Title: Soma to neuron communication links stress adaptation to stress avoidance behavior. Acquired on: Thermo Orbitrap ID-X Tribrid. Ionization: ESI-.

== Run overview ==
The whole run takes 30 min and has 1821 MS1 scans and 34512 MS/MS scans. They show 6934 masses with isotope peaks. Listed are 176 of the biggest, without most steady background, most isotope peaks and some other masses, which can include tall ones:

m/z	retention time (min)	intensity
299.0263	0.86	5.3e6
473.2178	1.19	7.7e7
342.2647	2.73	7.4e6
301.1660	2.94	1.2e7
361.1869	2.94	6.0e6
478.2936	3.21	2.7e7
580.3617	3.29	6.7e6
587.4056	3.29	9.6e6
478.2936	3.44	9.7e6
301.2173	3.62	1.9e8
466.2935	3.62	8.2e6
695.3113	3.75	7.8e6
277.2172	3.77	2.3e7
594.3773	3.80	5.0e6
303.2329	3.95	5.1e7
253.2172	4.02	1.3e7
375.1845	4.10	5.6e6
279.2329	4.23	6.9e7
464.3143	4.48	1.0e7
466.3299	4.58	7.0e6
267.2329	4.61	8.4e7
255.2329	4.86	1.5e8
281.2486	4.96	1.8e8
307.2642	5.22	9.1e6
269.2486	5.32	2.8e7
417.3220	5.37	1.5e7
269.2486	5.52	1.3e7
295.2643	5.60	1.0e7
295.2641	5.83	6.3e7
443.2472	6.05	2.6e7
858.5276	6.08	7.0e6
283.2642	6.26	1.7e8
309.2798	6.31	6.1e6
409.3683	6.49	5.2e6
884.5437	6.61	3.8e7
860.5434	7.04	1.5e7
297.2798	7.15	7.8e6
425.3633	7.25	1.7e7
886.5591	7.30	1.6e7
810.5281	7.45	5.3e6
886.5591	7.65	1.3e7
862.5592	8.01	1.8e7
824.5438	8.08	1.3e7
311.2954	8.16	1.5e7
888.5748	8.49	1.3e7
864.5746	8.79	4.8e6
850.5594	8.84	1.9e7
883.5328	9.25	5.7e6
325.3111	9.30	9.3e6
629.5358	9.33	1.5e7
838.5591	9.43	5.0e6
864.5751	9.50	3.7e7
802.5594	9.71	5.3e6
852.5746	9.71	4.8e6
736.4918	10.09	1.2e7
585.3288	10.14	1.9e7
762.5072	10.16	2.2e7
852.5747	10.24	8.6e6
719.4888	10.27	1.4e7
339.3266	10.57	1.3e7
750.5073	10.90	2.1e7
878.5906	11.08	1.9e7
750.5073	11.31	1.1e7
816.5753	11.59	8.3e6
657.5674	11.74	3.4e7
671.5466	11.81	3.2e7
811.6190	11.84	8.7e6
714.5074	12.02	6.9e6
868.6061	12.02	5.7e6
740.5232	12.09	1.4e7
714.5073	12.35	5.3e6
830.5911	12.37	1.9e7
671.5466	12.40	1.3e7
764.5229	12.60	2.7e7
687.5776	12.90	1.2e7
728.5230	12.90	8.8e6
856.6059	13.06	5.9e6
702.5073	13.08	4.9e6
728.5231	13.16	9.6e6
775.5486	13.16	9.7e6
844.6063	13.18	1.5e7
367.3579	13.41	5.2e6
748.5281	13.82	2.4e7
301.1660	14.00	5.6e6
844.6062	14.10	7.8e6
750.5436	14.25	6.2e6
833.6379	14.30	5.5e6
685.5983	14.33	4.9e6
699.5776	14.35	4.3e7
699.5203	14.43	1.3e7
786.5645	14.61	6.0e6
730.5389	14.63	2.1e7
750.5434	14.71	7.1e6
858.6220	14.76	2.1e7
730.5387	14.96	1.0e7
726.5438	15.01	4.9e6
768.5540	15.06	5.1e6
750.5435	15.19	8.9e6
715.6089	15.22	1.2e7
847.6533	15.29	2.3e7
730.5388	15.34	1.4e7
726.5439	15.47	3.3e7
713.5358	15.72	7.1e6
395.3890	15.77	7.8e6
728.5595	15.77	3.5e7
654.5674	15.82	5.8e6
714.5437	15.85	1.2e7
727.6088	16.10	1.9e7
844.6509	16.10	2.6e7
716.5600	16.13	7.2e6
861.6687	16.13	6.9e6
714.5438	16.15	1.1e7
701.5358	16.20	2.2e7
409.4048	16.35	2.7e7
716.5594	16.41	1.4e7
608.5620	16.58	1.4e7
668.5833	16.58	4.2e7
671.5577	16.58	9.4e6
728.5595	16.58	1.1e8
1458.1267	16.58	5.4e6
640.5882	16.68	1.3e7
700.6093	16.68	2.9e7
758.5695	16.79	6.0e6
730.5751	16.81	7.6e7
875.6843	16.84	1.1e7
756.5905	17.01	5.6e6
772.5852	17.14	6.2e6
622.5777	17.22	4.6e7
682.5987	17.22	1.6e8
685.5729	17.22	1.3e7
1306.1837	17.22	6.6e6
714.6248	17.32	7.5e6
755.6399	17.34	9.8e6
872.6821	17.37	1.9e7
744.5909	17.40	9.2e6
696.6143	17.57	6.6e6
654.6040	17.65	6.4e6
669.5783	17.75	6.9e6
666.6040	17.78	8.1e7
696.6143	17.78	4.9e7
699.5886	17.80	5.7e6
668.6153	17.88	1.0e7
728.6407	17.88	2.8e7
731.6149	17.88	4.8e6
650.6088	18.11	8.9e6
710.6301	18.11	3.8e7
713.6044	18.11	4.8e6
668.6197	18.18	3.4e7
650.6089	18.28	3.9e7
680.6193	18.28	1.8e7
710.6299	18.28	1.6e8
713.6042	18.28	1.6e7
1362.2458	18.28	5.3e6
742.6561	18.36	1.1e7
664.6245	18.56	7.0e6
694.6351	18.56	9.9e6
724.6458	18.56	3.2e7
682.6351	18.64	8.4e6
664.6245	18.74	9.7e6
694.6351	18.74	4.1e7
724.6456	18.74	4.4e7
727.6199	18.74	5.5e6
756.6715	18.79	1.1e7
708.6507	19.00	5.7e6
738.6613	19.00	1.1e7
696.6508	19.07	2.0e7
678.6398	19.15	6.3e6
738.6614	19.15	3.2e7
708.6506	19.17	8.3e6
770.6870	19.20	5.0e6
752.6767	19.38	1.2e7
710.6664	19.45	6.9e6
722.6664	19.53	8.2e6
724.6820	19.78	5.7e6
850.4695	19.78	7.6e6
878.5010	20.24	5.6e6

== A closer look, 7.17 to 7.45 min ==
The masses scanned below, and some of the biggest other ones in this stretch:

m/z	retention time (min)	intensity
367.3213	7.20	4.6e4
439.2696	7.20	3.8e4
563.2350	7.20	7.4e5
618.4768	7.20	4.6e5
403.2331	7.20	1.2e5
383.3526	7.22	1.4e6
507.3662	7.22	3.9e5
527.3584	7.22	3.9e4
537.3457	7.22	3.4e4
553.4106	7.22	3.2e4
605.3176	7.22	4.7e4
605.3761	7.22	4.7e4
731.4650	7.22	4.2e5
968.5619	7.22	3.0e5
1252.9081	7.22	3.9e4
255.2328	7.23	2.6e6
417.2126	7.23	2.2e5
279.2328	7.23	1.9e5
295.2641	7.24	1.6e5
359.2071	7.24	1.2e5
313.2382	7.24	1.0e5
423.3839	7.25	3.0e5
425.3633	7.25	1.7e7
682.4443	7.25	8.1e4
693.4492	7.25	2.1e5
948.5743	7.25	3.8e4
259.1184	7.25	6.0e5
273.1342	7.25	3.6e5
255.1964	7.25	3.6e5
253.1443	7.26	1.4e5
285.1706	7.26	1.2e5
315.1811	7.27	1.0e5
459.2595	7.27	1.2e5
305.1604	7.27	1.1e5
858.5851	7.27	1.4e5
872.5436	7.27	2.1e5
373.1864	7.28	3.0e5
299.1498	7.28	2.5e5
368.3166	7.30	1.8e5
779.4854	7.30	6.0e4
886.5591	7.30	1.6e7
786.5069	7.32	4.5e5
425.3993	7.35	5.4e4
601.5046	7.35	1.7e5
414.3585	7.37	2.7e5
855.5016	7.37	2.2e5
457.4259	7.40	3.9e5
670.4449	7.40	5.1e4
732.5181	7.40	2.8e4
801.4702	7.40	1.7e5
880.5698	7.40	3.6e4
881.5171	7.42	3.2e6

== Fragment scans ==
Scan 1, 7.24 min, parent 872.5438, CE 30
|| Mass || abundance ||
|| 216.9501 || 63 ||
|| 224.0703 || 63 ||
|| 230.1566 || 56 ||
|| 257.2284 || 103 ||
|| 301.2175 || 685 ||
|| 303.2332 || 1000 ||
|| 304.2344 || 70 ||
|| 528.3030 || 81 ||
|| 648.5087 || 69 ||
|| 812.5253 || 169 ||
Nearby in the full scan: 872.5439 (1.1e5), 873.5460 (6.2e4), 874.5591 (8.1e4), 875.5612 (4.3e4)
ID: phosphatidylcholine; PC 20:4_20:5; C48H78NO8P; [M+HCOO]-.
Fragment ions:
- 224.0703 = C7H15NO5P-
- 257.2284 = C19H29-
- 301.2175 = C20H29O2-
- 303.2332 = C20H31O2-
- 812.5253 = C47H75NO8P- (C2H4O2 lost)

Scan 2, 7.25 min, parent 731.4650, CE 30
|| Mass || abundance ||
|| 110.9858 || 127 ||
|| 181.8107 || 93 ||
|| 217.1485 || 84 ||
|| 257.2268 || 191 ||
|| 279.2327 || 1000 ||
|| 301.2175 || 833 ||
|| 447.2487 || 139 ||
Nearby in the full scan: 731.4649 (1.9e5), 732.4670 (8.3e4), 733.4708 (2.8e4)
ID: Ion C42H68O8P-, likely [M-H]- of C42H69O8P; structure open. Confidence 0.99.
Structure candidates for C42H69O8P [M-H]-, most likely first:
- CCC=CCC=CCC=CCC=CCC=CCCCC(=O)OC(COC(=O)CCCCCCCC=CCC=CCCCCC)COP(=O)(O)OC, p=0.46
- CCC=CCC=CCC=CCC=CCC=CCCCC(=O)OCC(COP(=O)(O)OC)OC(=O)CCCCCCCC=CCC=CCCCCC (in silico), p=0.06
- other, p=0.48
Fragment ions:
- 110.9858 = CH4O4P-
- 257.2268 = C19H29-
- 279.2327 = C18H31O2-
- 301.2175 = C20H29O2-

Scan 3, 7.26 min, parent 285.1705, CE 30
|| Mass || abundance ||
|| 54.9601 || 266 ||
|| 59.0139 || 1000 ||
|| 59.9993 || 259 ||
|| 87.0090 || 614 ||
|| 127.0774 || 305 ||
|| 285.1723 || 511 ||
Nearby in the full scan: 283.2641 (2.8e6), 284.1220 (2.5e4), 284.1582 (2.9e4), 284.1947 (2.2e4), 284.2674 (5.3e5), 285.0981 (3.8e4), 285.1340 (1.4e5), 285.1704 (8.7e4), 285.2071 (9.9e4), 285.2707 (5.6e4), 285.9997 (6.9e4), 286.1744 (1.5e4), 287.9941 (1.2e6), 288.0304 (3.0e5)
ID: The ion is C15H25O5-. Confidence 0.92.
Fragment ions:
- 59.0139 = C2H3O2-
- 87.0090 = C3H3O3-
- 127.0774 = C7H11O2-
- 285.1723 = precursor

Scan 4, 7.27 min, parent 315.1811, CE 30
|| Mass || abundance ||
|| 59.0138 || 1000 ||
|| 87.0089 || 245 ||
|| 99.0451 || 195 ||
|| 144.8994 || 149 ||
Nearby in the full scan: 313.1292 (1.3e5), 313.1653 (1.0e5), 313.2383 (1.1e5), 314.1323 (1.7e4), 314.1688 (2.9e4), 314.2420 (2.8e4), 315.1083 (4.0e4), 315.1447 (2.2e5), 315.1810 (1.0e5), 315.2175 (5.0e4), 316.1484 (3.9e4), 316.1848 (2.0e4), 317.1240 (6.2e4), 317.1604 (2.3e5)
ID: The ion is C16H27O6-. Confidence 0.99.
Fragment ions:
- 59.0138 = C2H3O2-
- 87.0089 = C3H3O3-
- 99.0451 = C5H7O2-

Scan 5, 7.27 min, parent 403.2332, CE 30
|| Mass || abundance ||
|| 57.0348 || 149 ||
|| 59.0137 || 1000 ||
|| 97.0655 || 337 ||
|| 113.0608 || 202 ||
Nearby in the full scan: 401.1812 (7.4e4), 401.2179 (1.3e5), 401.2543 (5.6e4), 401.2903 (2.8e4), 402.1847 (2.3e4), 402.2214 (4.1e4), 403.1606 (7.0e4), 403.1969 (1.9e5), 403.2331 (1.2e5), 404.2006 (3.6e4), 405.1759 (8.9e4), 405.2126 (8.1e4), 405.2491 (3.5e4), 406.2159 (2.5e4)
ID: The ion is C20H35O8-. Confidence 0.98.
Fragment ions:
- 57.0348 = C3H5O-
- 59.0137 = C2H3O2-
- 97.0655 = C6H9O-
- 113.0608 = C6H9O2-

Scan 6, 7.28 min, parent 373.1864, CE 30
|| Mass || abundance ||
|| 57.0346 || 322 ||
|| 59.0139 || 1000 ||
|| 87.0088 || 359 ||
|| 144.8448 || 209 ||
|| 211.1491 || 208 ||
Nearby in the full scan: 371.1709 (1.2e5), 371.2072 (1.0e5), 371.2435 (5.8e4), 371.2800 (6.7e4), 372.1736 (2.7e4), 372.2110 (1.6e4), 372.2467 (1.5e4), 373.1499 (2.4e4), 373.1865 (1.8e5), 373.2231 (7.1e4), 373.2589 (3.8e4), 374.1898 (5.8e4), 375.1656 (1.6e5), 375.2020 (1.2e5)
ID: Tentative composition C18H29O8-. Confidence 0.90.
Fragment ions:
- 57.0346 = C3H5O-
- 59.0139 = C2H3O2-
- 87.0088 = C3H3O3-
- 211.1491 = C16H19-

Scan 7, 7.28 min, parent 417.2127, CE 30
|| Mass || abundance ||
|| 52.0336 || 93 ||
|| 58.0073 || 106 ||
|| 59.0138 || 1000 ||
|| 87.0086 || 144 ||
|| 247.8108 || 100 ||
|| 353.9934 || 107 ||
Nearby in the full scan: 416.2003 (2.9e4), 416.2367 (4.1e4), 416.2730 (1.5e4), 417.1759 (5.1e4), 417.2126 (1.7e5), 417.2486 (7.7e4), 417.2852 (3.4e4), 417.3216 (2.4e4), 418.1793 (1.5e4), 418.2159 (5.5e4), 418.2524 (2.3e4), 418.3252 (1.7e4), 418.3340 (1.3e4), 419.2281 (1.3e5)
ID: Tentative composition C20H33O9-. Confidence 0.59. The spectrum may be mixed.
Fragment ions:
- 59.0138 = C2H3O2-
- 87.0086 = C3H3O3-

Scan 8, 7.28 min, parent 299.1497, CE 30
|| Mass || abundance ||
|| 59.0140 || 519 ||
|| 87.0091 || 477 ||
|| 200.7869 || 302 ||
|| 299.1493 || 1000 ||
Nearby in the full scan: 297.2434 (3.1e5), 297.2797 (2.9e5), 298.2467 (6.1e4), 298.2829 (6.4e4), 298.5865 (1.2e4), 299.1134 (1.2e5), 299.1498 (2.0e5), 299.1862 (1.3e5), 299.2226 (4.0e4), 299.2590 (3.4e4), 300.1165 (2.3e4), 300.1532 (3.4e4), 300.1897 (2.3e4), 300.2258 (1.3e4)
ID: The ion is C15H23O6-. Confidence 0.95.
Fragment ions:
- 59.0140 = C2H3O2-
- 87.0091 = C3H3O3-
- 299.1493 = precursor

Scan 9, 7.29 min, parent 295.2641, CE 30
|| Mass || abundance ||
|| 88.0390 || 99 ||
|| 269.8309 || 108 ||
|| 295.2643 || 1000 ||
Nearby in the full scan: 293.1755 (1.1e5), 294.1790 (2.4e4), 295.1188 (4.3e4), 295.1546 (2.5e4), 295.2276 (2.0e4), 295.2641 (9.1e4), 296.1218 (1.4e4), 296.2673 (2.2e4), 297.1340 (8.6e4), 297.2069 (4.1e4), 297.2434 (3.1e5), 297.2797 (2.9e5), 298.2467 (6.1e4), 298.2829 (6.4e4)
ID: Tentative composition C19H35O2-. A better scan would help confirm this.

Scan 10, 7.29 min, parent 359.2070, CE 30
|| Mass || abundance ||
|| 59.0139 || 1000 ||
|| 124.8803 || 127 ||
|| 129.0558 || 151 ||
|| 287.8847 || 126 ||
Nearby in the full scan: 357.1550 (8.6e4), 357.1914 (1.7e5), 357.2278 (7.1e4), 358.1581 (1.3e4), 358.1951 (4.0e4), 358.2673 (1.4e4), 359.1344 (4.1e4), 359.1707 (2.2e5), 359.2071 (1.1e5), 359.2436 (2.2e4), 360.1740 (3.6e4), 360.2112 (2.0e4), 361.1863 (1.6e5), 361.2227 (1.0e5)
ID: The ion is C18H31O7-. Confidence 0.96.
Fragment ions:
- 59.0139 = C2H3O2-
- 129.0558 = C6H9O3-

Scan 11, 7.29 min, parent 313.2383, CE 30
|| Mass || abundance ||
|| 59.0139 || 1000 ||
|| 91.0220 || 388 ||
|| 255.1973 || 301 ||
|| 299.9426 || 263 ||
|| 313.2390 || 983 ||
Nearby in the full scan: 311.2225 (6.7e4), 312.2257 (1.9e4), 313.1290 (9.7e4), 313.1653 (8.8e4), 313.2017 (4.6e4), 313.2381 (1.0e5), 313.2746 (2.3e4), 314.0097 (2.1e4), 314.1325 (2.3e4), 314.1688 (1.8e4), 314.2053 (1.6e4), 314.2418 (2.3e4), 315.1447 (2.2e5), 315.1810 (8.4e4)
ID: The ion is C18H33O4-. Confidence 0.98.
Fragment ions:
- 59.0139 = C2H3O2-
- 255.1973 = C15H27O3- (C3H6O lost)
- 313.2390 = precursor

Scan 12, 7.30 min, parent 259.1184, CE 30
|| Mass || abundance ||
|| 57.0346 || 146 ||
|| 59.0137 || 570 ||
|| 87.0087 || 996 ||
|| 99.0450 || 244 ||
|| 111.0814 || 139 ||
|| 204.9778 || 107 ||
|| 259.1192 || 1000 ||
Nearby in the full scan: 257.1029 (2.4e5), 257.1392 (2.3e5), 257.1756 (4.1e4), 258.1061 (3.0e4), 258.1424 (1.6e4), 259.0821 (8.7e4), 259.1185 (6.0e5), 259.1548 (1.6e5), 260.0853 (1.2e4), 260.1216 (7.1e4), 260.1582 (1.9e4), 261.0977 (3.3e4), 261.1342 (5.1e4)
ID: The ion is C12H19O6-. Confidence 1.00.
Fragment ions:
- 57.0346 = C3H5O-
- 59.0137 = C2H3O2-
- 87.0087 = C3H3O3-
- 99.0450 = C5H7O2-
- 111.0814 = C7H11O-
- 259.1192 = precursor

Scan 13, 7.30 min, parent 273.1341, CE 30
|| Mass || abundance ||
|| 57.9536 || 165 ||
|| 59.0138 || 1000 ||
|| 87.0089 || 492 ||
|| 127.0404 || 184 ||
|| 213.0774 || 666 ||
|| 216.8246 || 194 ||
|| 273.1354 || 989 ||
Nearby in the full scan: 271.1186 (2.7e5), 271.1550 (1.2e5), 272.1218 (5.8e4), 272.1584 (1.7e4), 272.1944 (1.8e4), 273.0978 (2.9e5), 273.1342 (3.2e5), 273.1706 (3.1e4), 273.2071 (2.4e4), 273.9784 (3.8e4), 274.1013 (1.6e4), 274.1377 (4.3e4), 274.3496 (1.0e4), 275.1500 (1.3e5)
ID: The ion is C13H21O6-. Confidence 0.99.
Fragment ions:
- 59.0138 = C2H3O2-
- 87.0089 = C3H3O3-
- 127.0404 = C6H7O3-
- 213.0774 = C10H13O5- (C3H8O lost)
- 273.1354 = precursor

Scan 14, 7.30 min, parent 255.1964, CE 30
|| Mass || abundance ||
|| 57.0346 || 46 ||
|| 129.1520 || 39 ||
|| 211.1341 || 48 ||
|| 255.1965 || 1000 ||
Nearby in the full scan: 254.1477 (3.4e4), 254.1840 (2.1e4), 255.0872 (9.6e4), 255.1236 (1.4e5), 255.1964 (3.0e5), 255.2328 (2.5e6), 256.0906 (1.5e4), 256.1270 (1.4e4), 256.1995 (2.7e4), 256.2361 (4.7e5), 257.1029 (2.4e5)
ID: The ion is C15H27O3-. Confidence 0.96.
Fragment ions:
- 57.0346 = C3H5O-
- 211.1341 = C12H19O3- (C3H8 lost)
- 255.1965 = precursor

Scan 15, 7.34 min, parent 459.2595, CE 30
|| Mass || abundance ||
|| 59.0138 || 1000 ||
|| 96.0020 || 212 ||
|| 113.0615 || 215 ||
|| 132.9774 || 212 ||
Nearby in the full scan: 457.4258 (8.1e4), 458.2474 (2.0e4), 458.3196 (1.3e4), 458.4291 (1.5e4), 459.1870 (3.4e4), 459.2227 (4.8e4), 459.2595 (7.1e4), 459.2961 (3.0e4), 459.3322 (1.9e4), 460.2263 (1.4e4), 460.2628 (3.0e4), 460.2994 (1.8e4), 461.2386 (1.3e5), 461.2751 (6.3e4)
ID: Tentative composition C23H39O9-. Confidence 0.85. The spectrum may be mixed.
Fragment ions:
- 59.0138 = C2H3O2-
- 113.0615 = C6H9O2-
- 132.9774 = C3HO6-

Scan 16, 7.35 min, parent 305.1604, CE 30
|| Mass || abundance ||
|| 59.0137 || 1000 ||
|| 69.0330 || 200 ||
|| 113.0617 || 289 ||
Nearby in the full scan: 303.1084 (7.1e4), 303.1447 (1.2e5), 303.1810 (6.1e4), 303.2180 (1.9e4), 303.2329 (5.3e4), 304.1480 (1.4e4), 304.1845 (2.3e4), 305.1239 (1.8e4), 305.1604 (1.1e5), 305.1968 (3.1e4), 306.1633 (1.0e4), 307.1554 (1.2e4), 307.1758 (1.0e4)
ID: Tentative composition C14H25O7-. A better scan would help confirm this. Confidence 0.90.
Fragment ions:
- 59.0137 = C2H3O2-
- 113.0617 = C6H9O2-

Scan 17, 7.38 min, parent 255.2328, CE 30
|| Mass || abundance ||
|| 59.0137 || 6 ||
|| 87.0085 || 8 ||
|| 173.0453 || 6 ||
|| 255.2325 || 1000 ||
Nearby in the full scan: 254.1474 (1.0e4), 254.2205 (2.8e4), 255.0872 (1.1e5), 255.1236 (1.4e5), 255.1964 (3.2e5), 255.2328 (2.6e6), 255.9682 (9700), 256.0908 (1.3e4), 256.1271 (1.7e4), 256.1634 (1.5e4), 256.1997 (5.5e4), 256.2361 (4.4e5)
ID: Tentative composition C16H31O2-. May be an in-source fragment.

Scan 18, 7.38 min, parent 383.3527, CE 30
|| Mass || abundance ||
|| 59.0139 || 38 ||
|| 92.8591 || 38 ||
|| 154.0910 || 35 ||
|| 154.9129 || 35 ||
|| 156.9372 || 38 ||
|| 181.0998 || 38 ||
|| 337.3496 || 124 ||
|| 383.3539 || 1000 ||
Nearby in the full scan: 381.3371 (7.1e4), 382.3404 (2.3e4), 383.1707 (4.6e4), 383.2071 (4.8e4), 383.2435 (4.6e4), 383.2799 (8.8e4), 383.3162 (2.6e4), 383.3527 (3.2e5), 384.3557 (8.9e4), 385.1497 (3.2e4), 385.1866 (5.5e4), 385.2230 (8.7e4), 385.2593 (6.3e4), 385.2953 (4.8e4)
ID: The ion is C24H47O3-. A better scan would help confirm this.

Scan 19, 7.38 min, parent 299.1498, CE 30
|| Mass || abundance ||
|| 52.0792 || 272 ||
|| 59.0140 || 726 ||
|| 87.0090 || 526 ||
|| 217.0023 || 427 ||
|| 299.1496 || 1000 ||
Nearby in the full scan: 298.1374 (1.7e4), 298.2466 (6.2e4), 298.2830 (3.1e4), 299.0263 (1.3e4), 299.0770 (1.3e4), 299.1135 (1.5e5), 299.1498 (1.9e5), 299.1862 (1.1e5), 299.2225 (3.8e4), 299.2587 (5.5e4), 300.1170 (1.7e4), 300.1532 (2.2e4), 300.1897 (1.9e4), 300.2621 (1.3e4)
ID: Tentative composition C15H23O6-. Confidence 0.57. The spectrum may be mixed.
Fragment ions:
- 59.0140 = C2H3O2-
- 87.0090 = C3H3O3-
- 299.1496 = precursor

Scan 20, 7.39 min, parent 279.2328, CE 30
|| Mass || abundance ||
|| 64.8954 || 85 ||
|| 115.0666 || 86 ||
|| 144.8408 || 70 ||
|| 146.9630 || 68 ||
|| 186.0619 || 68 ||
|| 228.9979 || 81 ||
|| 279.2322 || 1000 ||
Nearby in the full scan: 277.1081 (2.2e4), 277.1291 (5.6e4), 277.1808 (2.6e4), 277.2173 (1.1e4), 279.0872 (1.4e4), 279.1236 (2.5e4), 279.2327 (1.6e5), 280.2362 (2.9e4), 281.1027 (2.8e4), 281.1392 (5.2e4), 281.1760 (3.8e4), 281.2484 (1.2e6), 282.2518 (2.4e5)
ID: Tentative composition C18H31O2-. May be an in-source fragment.

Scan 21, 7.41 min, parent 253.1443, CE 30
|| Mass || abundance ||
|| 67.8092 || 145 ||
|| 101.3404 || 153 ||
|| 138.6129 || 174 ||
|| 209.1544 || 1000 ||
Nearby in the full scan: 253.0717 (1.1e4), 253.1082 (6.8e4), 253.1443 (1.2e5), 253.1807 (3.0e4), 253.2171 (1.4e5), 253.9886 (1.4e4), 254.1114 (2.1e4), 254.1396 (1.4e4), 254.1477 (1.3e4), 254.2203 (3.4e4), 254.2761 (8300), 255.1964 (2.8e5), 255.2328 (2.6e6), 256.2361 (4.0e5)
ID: Ion C14H21O4-, likely [M-H]- of C14H22O4; structure open. A better scan would help confirm this. Confidence 0.74. The spectrum may be mixed.
Structure candidates for C14H22O4 [M-H]-, most likely first:
- C=C1C(=O)OC(CCCCCCCC)C1C(=O)O, p=0.23
- 4-methyl-2-octyl-5-oxo-2H-furan-3-carboxylic acid, CCCCCCCCC1OC(=O)C(C)=C1C(=O)O, p=0.04
- other, p=0.73
Fragment ions:
- 209.1544 = C13H21O2- (CO2 lost)

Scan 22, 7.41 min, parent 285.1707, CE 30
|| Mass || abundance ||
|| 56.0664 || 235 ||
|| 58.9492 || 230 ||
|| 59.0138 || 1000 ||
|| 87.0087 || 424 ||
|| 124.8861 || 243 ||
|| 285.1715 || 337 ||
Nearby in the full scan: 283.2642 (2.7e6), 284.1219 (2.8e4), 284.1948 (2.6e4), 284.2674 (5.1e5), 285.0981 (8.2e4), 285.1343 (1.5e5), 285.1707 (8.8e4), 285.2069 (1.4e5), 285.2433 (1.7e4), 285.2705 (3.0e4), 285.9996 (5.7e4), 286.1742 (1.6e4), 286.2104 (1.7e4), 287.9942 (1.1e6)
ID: Tentative composition C15H25O5-. Confidence 0.77. The spectrum may be mixed.
Fragment ions:
- 59.0138 = C2H3O2-
- 87.0087 = C3H3O3-
- 285.1715 = precursor

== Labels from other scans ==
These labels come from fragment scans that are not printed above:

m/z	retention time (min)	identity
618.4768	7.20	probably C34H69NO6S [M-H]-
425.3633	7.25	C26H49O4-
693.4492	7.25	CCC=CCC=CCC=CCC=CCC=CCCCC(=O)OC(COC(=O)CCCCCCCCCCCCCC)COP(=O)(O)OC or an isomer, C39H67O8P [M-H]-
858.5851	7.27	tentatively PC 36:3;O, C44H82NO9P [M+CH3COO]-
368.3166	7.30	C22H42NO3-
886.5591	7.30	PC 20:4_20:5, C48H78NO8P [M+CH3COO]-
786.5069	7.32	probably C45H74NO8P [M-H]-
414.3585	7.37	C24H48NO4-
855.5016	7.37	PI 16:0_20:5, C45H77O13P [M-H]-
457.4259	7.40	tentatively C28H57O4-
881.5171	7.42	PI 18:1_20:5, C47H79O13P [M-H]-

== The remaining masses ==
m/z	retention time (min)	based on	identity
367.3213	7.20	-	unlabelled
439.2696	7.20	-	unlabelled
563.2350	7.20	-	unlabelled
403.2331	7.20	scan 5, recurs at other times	C20H35O8- (perhaps background, or a peak's tail)
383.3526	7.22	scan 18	probably C24H47O3-
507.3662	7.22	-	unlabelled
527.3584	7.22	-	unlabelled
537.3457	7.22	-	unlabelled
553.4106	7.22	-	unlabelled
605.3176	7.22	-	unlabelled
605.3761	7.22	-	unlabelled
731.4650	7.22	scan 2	probably C42H69O8P [M-H]-
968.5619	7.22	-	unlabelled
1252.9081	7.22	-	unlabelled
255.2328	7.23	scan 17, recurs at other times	tentatively C16H31O2- (perhaps background, or a peak's tail)
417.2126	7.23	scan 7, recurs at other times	tentatively C20H33O9- (the spectrum may be mixed) (perhaps background, or a peak's tail)
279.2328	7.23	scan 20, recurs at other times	tentatively C18H31O2- (perhaps background, or a peak's tail)
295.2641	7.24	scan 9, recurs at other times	tentatively C19H35O2- (perhaps background, or a peak's tail)
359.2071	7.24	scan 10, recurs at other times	C18H31O7- (perhaps background, or a peak's tail)
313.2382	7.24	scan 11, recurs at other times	C18H33O4- (perhaps background, or a peak's tail)
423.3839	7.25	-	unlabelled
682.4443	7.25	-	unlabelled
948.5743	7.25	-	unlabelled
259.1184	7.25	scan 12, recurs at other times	C12H19O6- (perhaps background, or a peak's tail)
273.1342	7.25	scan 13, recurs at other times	C13H21O6- (perhaps background, or a peak's tail)
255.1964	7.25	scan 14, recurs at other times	C15H27O3- (perhaps background, or a peak's tail)
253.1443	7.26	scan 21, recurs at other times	probably C14H22O4 [M-H]- (the spectrum may be mixed) (perhaps background, or a peak's tail)
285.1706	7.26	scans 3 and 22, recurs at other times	C15H25O5- (perhaps background, or a peak's tail)
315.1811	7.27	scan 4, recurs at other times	C16H27O6- (perhaps background, or a peak's tail)
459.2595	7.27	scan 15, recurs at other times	tentatively C23H39O9- (the spectrum may be mixed) (perhaps background, or a peak's tail)
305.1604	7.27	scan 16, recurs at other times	tentatively C14H25O7- (perhaps background, or a peak's tail)
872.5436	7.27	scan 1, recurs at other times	PC 20:4_20:5, C48H78NO8P [M+HCOO]- (perhaps background, or a peak's tail)
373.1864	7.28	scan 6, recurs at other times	tentatively C18H29O8- (perhaps background, or a peak's tail)
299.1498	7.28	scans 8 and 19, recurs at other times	C15H23O6- (perhaps background, or a peak's tail)
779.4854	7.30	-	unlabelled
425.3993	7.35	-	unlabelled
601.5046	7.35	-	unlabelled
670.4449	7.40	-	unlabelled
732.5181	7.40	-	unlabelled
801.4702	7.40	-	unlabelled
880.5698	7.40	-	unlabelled